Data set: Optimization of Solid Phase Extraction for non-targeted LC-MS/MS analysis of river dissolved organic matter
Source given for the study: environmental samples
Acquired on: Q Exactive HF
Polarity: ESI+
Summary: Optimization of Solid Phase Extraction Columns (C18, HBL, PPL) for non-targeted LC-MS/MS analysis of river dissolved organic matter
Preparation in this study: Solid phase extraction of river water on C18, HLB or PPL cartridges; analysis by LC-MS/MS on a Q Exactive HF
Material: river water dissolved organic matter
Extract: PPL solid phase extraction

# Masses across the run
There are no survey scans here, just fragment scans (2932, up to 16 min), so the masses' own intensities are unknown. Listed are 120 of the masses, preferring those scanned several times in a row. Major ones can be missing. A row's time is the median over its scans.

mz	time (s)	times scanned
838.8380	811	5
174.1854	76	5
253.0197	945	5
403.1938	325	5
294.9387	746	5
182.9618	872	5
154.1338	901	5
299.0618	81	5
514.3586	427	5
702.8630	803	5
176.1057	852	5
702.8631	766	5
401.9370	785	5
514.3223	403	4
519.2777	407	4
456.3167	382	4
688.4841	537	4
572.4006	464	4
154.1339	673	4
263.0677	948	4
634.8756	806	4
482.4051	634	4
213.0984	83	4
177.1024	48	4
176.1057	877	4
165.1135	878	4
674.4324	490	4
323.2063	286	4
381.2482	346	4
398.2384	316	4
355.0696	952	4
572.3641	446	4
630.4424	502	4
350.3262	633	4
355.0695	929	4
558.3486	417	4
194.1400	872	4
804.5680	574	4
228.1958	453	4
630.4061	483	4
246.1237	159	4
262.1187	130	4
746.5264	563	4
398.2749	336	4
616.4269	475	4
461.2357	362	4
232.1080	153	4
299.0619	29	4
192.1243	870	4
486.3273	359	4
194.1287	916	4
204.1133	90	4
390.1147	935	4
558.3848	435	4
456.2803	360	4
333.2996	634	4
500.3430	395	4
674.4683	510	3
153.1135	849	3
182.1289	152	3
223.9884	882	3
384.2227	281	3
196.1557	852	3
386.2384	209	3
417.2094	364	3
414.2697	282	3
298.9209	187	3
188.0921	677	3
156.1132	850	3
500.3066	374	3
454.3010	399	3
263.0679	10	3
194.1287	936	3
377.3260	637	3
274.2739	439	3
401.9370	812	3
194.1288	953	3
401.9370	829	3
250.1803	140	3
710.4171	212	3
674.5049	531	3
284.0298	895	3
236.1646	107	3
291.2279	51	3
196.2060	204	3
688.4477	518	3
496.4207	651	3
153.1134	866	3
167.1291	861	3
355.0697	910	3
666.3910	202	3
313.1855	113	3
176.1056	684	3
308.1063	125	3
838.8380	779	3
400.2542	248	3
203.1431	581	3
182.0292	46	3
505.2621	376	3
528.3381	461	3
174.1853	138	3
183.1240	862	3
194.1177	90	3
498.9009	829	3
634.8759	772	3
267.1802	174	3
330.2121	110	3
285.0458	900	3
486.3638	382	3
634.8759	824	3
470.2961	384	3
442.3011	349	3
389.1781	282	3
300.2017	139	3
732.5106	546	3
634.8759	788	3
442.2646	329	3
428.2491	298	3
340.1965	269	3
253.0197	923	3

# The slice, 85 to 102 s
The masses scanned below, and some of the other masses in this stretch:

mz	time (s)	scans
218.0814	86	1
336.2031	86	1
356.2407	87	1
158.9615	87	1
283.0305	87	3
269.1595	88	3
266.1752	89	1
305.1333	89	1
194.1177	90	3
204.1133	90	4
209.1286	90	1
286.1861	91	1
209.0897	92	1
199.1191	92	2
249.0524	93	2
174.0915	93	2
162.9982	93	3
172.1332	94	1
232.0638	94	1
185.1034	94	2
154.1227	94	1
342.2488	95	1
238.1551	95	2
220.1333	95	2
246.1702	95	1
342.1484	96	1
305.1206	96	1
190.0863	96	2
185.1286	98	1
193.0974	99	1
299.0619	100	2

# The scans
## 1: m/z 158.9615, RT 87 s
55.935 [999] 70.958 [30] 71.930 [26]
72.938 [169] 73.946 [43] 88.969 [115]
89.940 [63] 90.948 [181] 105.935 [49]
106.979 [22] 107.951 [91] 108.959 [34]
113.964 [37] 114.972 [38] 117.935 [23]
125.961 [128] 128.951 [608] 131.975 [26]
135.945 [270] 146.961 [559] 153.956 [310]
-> Likely salt cluster ion.

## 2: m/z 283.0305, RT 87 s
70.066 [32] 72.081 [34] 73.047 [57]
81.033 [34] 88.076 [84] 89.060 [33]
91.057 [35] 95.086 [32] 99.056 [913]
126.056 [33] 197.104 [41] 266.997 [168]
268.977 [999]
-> Likely inorganic or metal-containing ion. A better scan would help confirm this.

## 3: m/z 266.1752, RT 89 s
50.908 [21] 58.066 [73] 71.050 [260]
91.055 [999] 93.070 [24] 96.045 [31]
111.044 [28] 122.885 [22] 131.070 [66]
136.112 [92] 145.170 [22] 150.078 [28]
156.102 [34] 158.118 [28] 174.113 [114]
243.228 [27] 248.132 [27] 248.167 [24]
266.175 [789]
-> Ion formula C15H24NO3+; adduct and structure open.
Peak assignments:
  266.175 = precursor
  174.113 = C8H16NO3+ (C7H8 lost)
  136.112 = C9H14N+ (C6H10O3 lost)
  131.070 = C6H11O3+ (C9H13N lost)
  91.055 = C7H7+ (C8H17NO3 lost)
  71.050 = C4H7O+ (C11H17NO2 lost)
  58.066 = C3H8N+
Chance of each structure for C15H24NO3 [M]+:
  0.17 C[N+](C)(CCCC(O)CC(=O)O)Cc1ccccc1 (in silico)
  0.83 none of these

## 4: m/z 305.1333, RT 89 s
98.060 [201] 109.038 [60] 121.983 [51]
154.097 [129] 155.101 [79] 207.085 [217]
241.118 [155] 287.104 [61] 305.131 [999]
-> Neutral losses: CH2O2 + H2O to 241.118. Low-mass fragments fit 98.060 C5H8NO+. Formula: undetermined. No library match.

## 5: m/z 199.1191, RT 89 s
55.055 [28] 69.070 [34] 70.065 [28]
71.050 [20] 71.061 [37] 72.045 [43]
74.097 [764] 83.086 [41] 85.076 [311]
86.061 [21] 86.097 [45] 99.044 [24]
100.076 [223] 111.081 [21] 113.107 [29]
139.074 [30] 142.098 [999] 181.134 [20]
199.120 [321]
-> [M+H]+ of C8H14N4O2; best candidate, uncertain: Mebicar, CN1C(=O)N(C)C2C1N(C)C(=O)N2C.
Peak assignments:
  199.120 = precursor
  142.098 = C6H12N3O+ (C2H3NO lost)
  100.076 = C5H10NO+ (C3H5N3O lost)
  86.097 = C5H12N+ (C3H3N3O2 lost)
  85.076 = C4H9N2+ (C4H6N2O2 lost)
  83.086 = C6H11+ (C2H4N4O2 lost)
  74.097 = C4H12N+ (C4H3N3O2 lost)
  72.045 = C3H6NO+ (C5H9N3O lost)
Chance of each structure for C8H14N4O2 [M+H]+:
  0.69 Mebicar, CN1C(=O)N(C)C2C1N(C)C(=O)N2C
  0.31 none of these

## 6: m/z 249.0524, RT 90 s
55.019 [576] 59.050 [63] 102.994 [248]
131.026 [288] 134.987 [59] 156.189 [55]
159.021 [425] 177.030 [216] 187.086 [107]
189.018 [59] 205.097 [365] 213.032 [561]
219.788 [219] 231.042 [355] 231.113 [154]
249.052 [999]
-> Tentative composition C9H14O6P+.
Peak assignments:
  249.052 = precursor
  231.042 = C9H12O5P+ (H2O lost)
  213.032 = C9H10O4P+ (2 H2O lost)
  159.021 = C6H8O3P+ (C3H6O3 lost)
  59.050 = C3H7O+ (C6H7O5P lost)
  55.019 = C3H3O+ (C6H11O5P lost)

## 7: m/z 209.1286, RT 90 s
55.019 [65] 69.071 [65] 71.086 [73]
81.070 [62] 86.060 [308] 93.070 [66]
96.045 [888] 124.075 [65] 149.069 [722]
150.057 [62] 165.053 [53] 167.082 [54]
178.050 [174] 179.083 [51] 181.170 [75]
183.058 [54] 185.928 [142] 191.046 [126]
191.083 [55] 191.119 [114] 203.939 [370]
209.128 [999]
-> Tentative composition C11H17N2O2+. This ion alone may not settle the call.

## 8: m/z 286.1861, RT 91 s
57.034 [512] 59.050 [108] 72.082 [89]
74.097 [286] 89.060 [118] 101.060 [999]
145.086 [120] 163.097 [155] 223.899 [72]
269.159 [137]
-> Ion formula C11H28NO7+; adduct and structure open. Class: Glycerolipids.
Peak assignments:
  145.086 = C7H13O3+
  101.060 = C5H9O2+
  89.060 = C4H9O2+
  59.050 = C3H7O+
  57.034 = C3H5O+

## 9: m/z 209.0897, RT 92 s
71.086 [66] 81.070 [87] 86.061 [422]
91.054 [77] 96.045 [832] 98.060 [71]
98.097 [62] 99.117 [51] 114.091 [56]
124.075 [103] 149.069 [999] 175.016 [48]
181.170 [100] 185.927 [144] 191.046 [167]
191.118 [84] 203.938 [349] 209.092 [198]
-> Neutral losses: C2H4O2 to 149.069. Low-mass fragments fit 98.097 C6H12N+, 98.060 C5H8NO+, 96.045 C5H6NO+, 86.061 C4H8NO+, 81.070 C6H9+. Formula: undetermined. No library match.

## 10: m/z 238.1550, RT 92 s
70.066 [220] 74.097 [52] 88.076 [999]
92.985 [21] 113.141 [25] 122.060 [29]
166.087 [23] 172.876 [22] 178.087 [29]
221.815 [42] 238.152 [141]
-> Ion formula C12H20N3O2+; adduct and structure open.
Peak assignments:
  88.076 = C4H10NO+ (C8H10N2O lost)
  74.097 = C4H12N+ (C8H8N2O2 lost)
  70.066 = C4H8N+ (C8H12N2O2 lost)

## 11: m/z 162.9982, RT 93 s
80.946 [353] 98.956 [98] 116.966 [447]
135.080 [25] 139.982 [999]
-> Likely inorganic or metal-containing ion.

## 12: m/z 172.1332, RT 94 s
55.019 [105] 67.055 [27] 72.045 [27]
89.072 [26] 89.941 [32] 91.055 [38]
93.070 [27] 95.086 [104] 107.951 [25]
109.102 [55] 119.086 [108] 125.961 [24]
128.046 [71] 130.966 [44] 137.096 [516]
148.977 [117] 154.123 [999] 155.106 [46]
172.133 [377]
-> Putatively gabapentin (C9H17NO2, [M+H]+): NCC1(CC(=O)O)CCCCC1 Regioisomers cannot be ruled out by MS2. (Organic acids and derivatives > Carboxylic acids and derivatives).
Peak assignments:
  172.133 = precursor
  155.106 = C9H15O2+ (NH3 lost)
  154.123 = C9H16NO+ (H2O lost)
  137.096 = C9H13O+ (H2O + NH3 lost)
  119.086 = C9H11+ (2 H2O + NH3 lost)
  109.102 = C8H13+ (CH5NO2 lost)
  95.086 = C7H11+ (C2H7NO2 lost)
  93.070 = C7H9+
  91.055 = C7H7+
  67.055 = C5H7+ (C4H11NO2 lost)
  55.019 = C3H3O+ (C6H15NO lost)

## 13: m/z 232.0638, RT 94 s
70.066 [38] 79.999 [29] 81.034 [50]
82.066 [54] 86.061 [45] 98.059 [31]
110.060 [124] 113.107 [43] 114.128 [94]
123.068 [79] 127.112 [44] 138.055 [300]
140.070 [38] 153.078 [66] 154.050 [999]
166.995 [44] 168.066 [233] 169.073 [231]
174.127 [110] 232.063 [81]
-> Likely formula C9H13NO4S ([M+H]+, ion C9H14NO4S+). The call may need more than this one scan.
Peak assignments:
  232.063 = precursor
  169.073 = C8H11NO3+•
  168.066 = C8H10NO3+ (CH4OS lost)
  154.050 = C7H8NO3+ (C2H6OS lost)
  138.055 = C7H8NO2+ (C2H6O2S lost)
  110.060 = C6H8NO+ (C3H6O3S lost)
  86.061 = C4H8NO+ (C5H6O3S lost)
  82.066 = C5H8N+ (C4H6O4S lost)
  81.034 = C5H5O+ (C4H9NO3S lost)
Chance of each structure for C9H13NO4S [M+H]+:
  0.40 3,4-dimethoxy-2-(methylsulfonylmethyl)pyridine, COc1ccnc(CS(C)(=O)=O)c1OC
  0.60 none of these

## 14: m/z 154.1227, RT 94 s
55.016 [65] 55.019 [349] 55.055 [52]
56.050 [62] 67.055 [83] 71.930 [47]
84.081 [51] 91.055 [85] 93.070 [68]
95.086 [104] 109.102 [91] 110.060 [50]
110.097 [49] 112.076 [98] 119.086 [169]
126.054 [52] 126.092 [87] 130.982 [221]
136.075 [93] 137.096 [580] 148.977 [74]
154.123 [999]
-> Comes out with scan 12, and the two masses fit one molecule, C9H17NO2, as [M+H]+ there and [M+H-H2O]+ here. [M+H-H2O]+ of C9H17NO2, probably gabapentin, NCC1(CC(=O)O)CCCCC1. A better scan would help confirm this.
Peak assignments:
  154.123 = precursor
  137.096 = C9H13O+ (NH3 lost)
  126.092 = C7H12NO+ (C2H4 lost)
  119.086 = C9H11+ (H2O + NH3 lost)
  112.076 = C6H10NO+ (C3H6 lost)
  110.097 = C7H12N+ (C2H4O lost)
  110.060 = C6H8NO+ (C3H8 lost)
  109.102 = C8H13+ (CH3NO lost)
  95.086 = C7H11+ (C2H5NO lost)
  93.070 = C7H9+ (C2H7NO lost)
  91.055 = C7H7+
  84.081 = C5H10N+ (C4H6O lost)
  67.055 = C5H7+ (C4H9NO lost)
  56.050 = C3H6N+ (C6H10O lost)
  55.055 = C4H7+ (C5H9NO lost)
  55.019 = C3H3O+ (C6H13N lost)
Chance of each structure for C9H17NO2 [M+H-H2O]+:
  0.74 gabapentin, NCC1(CC(=O)O)CCCCC1
  0.26 none of these

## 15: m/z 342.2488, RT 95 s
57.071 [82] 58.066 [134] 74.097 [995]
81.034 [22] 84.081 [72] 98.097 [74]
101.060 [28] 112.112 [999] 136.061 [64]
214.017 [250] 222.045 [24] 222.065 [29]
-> Low-mass fragments fit 112.112 C7H14N+, 98.097 C6H12N+, 84.081 C5H10N+. Formula: undetermined. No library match.

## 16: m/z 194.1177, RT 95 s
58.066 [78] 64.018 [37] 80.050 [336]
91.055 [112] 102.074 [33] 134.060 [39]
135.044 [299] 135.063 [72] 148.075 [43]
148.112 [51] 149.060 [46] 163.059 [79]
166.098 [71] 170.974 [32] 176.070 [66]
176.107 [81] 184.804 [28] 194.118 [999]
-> Likely formula C11H15NO2 ([M+H]+, ion C11H16NO2+).
Peak assignments:
  194.118 = precursor
  176.107 = C11H14NO+ (H2O lost)
  149.060 = C9H9O2+ (C2H7N lost)
  148.112 = C10H14N+ (CH2O2 lost)
  148.075 = C9H10NO+ (C2H6O lost)
  135.044 = C8H7O2+ (C3H9N lost)
  134.060 = C8H8NO+ (C3H8O lost)
  91.055 = C7H7+ (C4H9NO2 lost)
  80.050 = C5H6N+ (C6H10O2 lost)
  64.018 = C4H2N+ (C7H14O2 lost)
  58.066 = C3H8N+ (C8H8O2 lost)

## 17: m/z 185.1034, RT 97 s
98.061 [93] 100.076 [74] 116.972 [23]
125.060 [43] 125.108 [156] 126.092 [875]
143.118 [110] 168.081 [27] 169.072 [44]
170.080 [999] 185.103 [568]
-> Ion formula C7H13N4O2+; adduct and structure open. May be an in-source fragment.

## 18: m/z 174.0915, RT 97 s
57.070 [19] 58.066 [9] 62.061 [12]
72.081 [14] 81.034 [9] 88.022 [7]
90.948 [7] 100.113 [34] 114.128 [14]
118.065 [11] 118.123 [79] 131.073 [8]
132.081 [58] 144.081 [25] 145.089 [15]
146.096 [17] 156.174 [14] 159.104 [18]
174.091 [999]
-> Ion formula C11H12NO+; adduct and structure open.

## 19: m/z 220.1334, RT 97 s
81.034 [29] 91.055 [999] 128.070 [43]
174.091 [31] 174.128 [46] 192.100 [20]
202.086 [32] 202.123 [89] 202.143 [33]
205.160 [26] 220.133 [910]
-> Ion formula C13H18NO2+; adduct and structure open.
Peak assignments:
  220.133 = precursor
  202.123 = C13H16NO+ (H2O lost)
  174.128 = C12H16N+ (CH2O2 lost)
  128.070 = C6H10NO2+ (C7H8 lost)
  91.055 = C7H7+ (C6H11NO2 lost)

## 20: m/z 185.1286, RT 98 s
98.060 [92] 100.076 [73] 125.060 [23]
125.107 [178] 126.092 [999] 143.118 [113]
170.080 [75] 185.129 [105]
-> [M+H]+ of C9H16N2O2, probably N-[3-(2-oxopyrrolidin-1-yl)propyl]acetamide, CC(=O)NCCCN1CCCC1=O. Class: Pyrrolidines.
Peak assignments:
  185.129 = precursor
  143.118 = C7H15N2O+ (C2H2O lost)
  126.092 = C7H12NO+ (piece *CCCN1CCCC1=O)
  125.107 = C7H13N2+ (C2H4O2 lost)
  100.076 = C5H10NO+ (C4H7NO lost)
  98.060 = C5H8NO+ (C4H9NO lost)
Chance of each structure for C9H16N2O2 [M+H]+:
  0.76 N-[3-(2-oxopyrrolidin-1-yl)propyl]acetamide, CC(=O)NCCCN1CCCC1=O
  0.24 none of these

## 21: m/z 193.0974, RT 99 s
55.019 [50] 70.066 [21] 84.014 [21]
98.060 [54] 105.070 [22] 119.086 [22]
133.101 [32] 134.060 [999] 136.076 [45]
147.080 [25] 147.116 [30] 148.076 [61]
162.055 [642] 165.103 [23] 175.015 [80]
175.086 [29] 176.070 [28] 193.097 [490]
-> Likely formula C10H12N2O2 ([M+H]+, ion C10H13N2O2+).
Peak assignments:
  193.097 = precursor
  162.055 = C9H8NO2+ (CH5N lost)
  148.076 = C9H10NO+ (CH3NO lost)
  136.076 = C8H10NO+ (C2H3NO lost)
  134.060 = C8H8NO+ (C2H5NO lost)
  98.060 = C5H8NO+ (C5H5NO lost)
  55.019 = C3H3O+ (C7H10N2O lost)

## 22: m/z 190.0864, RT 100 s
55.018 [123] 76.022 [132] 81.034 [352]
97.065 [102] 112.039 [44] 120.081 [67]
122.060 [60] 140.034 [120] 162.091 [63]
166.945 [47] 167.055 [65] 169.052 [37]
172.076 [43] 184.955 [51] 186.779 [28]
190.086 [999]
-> Tentative composition C11H12NO2+.
Peak assignments:
  190.086 = precursor
  172.076 = C11H10NO+ (H2O lost)
  162.091 = C10H12NO+ (CO lost)
  122.060 = C7H8NO+ (C4H4O lost)
  120.081 = C8H10N+ (C3H2O2 lost)
  112.039 = C5H6NO2+ (C6H6 lost)
  97.065 = C6H9O+ (C5H3NO lost)
  81.034 = C5H5O+ (C6H7NO lost)
  55.018 = C3H3O+ (C8H9NO lost)

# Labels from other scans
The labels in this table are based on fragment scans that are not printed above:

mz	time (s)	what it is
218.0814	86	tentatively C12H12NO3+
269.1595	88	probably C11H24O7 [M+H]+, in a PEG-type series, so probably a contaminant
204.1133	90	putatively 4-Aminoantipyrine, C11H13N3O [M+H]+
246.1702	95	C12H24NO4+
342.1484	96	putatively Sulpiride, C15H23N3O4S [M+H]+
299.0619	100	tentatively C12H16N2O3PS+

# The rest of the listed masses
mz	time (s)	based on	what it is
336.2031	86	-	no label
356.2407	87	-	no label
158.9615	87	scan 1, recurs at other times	probably a salt cluster ion (perhaps background, or a peak's tail)
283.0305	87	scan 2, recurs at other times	probably an inorganic or metal-containing ion (perhaps background, or a peak's tail)
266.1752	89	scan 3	C15H24NO3+
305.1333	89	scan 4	no label
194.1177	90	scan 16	probably C11H15NO2 [M+H]+
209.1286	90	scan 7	tentatively C11H17N2O2+
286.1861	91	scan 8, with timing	probably [M+NH4]+ of the molecule that gives 269.1595 (C11H24O7), in a PEG-type series, so probably a contaminant
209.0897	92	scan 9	no label
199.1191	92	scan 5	tentatively Mebicar, C8H14N4O2 [M+H]+
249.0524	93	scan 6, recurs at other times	tentatively C9H14O6P+ (perhaps background, or a peak's tail)
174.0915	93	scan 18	probably C11H12NO+
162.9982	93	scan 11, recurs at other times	probably an inorganic or metal-containing ion (perhaps background, or a peak's tail)
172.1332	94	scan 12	putatively gabapentin, C9H17NO2 [M+H]+
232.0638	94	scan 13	probably C9H13NO4S [M+H]+
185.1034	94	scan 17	probably C7H13N4O2+
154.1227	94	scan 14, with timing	probably [M+H-H2O]+ of the molecule that gives 172.1332 (putatively gabapentin)
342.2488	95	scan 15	no label
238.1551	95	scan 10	C12H20N3O2+
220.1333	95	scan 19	C13H18NO2+
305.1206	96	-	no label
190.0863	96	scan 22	tentatively C11H12NO2+
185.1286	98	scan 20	likely N-[3-(2-oxopyrrolidin-1-yl)propyl]acetamide, C9H16N2O2 [M+H]+
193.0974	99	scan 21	probably C10H12N2O2 [M+H]+

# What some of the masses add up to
- At 88 s, 2 masses probably come from one molecule, C11H24O7, in a PEG-type series, so probably a contaminant: 269.1595 [M+H]+ and 286.1861 [M+NH4]+.
- At 94 s, 2 masses probably come from one molecule, putatively gabapentin (C9H17NO2): 172.1332 [M+H]+ and 154.1227 [M+H-H2O]+.